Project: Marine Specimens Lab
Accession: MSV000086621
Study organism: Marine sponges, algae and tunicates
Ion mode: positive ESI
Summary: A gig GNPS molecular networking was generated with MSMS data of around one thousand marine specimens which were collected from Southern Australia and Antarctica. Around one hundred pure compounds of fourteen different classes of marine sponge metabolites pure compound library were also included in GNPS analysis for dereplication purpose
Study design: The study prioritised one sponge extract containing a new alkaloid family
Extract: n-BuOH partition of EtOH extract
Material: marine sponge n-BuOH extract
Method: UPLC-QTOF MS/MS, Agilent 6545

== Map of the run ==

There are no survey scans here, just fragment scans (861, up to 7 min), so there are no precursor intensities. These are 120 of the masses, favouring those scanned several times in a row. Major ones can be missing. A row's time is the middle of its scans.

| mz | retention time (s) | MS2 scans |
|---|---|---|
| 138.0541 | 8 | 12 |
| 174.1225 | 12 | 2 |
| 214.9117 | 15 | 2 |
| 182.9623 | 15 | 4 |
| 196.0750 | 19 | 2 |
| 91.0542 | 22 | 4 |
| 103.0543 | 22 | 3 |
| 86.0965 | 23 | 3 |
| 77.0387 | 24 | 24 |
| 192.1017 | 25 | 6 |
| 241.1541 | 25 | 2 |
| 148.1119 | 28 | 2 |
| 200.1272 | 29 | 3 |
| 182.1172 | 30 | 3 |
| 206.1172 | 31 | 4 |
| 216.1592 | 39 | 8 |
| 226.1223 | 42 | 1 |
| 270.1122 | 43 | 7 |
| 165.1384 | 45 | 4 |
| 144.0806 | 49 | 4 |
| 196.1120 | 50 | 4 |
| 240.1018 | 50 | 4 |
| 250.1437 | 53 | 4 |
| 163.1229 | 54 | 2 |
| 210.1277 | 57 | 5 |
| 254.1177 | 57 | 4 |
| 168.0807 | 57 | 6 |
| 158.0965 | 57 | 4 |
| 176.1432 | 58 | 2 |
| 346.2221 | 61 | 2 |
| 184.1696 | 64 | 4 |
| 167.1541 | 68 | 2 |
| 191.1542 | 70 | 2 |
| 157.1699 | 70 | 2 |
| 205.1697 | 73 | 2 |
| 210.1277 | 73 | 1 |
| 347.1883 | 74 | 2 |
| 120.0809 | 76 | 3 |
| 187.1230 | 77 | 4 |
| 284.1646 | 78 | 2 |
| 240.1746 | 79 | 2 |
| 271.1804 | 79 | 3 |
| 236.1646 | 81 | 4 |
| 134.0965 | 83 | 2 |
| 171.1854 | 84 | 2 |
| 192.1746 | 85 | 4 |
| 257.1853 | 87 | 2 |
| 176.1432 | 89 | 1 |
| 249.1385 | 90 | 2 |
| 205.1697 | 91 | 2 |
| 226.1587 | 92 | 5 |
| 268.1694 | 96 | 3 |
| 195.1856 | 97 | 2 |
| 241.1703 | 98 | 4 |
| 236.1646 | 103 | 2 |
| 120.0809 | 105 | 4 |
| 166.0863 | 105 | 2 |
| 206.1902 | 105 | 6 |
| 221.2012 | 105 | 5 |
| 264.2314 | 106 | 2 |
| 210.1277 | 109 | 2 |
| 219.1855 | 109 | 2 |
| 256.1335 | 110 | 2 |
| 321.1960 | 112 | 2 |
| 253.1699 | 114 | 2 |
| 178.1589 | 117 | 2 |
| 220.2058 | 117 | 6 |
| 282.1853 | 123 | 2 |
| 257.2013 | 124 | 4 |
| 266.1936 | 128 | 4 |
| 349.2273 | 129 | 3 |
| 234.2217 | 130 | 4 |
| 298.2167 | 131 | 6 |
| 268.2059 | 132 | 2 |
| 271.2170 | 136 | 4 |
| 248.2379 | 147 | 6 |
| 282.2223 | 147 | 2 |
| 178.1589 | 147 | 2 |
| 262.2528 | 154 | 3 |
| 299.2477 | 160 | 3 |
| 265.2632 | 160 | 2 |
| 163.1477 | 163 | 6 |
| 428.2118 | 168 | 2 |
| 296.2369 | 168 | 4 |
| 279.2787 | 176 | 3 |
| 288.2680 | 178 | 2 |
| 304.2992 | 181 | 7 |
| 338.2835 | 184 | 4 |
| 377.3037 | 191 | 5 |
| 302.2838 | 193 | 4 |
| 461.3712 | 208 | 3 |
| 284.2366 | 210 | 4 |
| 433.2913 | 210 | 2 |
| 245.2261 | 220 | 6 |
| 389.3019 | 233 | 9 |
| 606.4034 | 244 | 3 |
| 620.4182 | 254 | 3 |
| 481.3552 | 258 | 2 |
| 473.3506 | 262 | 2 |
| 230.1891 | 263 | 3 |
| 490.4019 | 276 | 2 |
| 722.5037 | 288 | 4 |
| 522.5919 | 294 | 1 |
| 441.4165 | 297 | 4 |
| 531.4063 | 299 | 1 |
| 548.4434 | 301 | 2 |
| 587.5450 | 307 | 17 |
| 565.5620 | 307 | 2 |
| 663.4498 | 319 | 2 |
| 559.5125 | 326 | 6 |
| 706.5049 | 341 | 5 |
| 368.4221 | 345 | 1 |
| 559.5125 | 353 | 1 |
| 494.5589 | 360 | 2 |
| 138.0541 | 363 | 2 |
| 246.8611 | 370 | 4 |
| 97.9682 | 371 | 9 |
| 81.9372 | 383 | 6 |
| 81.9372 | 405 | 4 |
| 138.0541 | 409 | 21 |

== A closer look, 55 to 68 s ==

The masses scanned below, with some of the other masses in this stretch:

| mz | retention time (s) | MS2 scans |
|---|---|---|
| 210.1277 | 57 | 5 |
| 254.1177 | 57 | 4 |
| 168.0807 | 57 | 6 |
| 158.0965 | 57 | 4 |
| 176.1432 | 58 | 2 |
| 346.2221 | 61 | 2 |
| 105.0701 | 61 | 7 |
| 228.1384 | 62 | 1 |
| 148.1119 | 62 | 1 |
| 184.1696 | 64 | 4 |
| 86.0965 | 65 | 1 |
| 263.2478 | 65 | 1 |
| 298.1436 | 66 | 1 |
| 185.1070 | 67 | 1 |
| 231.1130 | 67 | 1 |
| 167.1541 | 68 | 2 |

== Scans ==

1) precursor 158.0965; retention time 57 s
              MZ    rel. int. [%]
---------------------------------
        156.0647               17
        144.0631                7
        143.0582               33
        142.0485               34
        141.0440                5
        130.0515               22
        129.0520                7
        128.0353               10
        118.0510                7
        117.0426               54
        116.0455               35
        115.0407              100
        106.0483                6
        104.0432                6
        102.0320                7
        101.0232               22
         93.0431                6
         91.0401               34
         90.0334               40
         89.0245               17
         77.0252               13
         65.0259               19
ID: Ion formula probably C11H12N+. Much of the strong signal is not assigned to this ion.

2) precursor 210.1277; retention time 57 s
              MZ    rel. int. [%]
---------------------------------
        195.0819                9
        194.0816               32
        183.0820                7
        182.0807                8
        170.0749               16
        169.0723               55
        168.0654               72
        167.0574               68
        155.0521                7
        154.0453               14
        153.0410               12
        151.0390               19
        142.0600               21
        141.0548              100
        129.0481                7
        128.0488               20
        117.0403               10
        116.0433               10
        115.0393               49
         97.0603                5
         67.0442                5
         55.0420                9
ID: The ion is C15H16N+. This scan alone may not settle the call. Much of the strong signal is not assigned to this ion.

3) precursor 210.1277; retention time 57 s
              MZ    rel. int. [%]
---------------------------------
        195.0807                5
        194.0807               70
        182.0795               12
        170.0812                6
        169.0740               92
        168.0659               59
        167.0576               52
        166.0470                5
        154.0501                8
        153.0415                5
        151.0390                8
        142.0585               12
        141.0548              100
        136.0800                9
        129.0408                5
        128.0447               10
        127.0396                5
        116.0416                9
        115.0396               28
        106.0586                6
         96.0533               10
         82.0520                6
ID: The ion is C15H16N+. This scan alone may not settle the call. Much of the strong signal is not assigned to this ion.

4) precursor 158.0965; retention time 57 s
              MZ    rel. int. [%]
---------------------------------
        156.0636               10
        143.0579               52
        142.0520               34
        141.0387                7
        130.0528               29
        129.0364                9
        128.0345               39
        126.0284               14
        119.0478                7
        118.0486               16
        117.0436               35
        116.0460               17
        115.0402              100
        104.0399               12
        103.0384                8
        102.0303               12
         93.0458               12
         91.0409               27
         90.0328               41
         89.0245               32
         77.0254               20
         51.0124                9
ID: Ion formula probably C11H12N+. Much of the strong signal is not assigned to this ion.

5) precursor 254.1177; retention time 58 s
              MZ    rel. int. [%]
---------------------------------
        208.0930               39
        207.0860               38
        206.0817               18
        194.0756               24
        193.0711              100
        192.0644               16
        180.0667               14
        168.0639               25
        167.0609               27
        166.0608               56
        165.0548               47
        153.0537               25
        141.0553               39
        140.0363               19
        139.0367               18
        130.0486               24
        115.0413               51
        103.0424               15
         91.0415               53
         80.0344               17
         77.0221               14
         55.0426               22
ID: The ion is C16H16NO2+. This scan alone may not settle the call. Much of the strong signal is not assigned to this ion.

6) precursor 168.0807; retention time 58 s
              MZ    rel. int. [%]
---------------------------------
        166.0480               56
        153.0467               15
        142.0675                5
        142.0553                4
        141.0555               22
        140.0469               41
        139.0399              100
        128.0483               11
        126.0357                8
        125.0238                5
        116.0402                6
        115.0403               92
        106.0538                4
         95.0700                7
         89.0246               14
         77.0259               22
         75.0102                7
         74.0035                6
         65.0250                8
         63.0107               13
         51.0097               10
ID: Ion formula probably C12H10N+.

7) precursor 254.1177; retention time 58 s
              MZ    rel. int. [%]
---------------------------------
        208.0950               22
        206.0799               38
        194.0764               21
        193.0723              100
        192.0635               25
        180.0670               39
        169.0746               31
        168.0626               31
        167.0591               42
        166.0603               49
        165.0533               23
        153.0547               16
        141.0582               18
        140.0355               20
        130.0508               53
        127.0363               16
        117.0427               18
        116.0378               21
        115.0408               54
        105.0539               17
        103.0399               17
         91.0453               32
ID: The ion is C16H16NO2+. This scan alone may not settle the call. Much of the strong signal is not assigned to this ion.

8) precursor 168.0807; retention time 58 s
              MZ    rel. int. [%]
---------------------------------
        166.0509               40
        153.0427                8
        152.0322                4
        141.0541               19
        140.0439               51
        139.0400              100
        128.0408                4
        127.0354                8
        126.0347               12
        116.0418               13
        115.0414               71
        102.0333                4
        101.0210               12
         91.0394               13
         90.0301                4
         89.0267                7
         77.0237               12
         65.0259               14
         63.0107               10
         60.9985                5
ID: Ion formula probably C12H10N+.
Peak formulas, by exact mass: 102.0333: C7H4N+

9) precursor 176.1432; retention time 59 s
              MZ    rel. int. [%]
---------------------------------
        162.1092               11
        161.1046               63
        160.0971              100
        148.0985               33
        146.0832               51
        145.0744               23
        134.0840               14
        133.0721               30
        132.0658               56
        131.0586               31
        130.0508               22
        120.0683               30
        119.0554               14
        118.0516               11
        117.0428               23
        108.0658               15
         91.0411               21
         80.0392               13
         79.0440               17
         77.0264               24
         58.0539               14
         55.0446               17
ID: Ion formula probably C12H18N+. This scan alone may not settle the call. Much of the strong signal is not assigned to this ion.

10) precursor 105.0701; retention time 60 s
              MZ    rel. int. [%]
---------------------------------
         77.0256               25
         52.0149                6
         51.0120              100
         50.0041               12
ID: Ion formula probably C8H9+. Much of the strong signal is not assigned to this ion.

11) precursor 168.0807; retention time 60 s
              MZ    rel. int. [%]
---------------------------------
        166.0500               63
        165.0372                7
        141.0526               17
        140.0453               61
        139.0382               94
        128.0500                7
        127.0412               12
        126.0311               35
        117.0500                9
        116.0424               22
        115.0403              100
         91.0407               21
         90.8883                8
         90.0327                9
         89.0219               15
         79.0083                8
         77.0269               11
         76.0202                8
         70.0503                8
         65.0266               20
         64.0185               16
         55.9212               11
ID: Ion formula probably C12H10N+. Much of the strong signal is not assigned to this ion.

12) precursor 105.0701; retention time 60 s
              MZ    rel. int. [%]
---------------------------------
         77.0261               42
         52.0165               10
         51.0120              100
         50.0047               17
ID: Ion formula probably C8H9+. Much of the strong signal is not assigned to this ion.

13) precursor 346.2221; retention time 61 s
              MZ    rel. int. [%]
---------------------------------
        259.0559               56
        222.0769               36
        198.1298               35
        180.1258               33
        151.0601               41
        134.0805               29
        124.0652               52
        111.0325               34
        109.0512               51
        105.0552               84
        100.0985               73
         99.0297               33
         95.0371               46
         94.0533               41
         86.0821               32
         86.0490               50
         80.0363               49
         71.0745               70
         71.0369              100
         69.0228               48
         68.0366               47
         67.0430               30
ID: Low-mass fragments fit 134.0805 C5H12NO3+.

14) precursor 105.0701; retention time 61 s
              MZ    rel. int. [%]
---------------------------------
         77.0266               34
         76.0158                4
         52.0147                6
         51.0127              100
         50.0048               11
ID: Ion formula probably C8H9+. Much of the strong signal is not assigned to this ion.

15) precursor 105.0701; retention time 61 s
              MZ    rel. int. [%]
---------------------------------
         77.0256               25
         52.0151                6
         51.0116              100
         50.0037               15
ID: Ion formula probably C8H9+. Much of the strong signal is not assigned to this ion.

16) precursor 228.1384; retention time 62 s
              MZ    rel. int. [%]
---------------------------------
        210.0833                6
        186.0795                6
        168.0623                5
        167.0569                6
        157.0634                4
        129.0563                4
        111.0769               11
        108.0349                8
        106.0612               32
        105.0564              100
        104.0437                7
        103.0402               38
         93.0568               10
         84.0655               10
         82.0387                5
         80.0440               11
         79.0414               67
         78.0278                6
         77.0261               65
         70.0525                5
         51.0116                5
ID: Ion formula probably C15H18NO+.
Peak formulas, by exact mass: 157.0634: C11H9O+

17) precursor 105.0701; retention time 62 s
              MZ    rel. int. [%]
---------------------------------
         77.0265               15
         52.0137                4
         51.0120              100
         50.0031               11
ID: Ion formula probably C8H9+. Much of the strong signal is not assigned to this ion.

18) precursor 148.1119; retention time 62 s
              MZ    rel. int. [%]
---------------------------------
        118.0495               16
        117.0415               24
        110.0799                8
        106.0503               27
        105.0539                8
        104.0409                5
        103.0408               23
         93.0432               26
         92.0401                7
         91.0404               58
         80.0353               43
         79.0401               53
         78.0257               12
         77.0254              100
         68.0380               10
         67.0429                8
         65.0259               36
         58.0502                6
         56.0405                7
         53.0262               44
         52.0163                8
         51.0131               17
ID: Ion formula probably C10H14N+.

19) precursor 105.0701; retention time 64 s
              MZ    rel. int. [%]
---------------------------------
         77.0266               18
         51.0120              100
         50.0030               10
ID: Ion formula probably C8H9+. Much of the strong signal is not assigned to this ion.

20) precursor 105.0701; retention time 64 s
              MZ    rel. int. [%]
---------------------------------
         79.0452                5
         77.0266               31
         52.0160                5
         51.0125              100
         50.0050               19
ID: Ion formula probably C8H9+. Much of the strong signal is not assigned to this ion.

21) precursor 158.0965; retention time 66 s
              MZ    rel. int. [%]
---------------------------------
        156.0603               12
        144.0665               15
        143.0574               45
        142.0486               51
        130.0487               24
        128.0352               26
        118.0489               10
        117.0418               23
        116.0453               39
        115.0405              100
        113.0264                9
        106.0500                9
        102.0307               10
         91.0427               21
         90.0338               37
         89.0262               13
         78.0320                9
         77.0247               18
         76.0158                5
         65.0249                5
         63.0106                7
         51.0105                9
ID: Ion formula probably C11H12N+. Much of the strong signal is not assigned to this ion.

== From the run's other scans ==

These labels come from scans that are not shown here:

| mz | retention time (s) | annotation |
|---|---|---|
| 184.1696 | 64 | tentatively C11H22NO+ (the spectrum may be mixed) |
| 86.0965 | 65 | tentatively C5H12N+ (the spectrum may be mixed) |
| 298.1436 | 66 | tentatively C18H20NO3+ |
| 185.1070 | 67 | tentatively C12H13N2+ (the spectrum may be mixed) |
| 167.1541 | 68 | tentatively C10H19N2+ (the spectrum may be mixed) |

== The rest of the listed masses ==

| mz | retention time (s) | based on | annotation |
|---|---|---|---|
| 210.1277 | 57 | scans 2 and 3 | probably C15H16N+ (the spectrum may be mixed) |
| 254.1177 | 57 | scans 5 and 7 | probably C16H16NO2+ (the spectrum may be mixed) |
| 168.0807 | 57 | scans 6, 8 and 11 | tentatively C12H10N+ |
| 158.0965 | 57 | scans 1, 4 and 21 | tentatively C11H12N+ (the spectrum may be mixed) |
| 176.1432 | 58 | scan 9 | tentatively C12H18N+ (the spectrum may be mixed) |
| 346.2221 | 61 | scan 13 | no label |
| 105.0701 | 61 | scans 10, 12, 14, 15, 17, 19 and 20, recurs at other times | tentatively C8H9+ (the spectrum may be mixed) (perhaps background, or a peak's tail) |
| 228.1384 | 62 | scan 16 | tentatively C15H18NO+ |
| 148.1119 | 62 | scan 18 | tentatively C10H14N+ |
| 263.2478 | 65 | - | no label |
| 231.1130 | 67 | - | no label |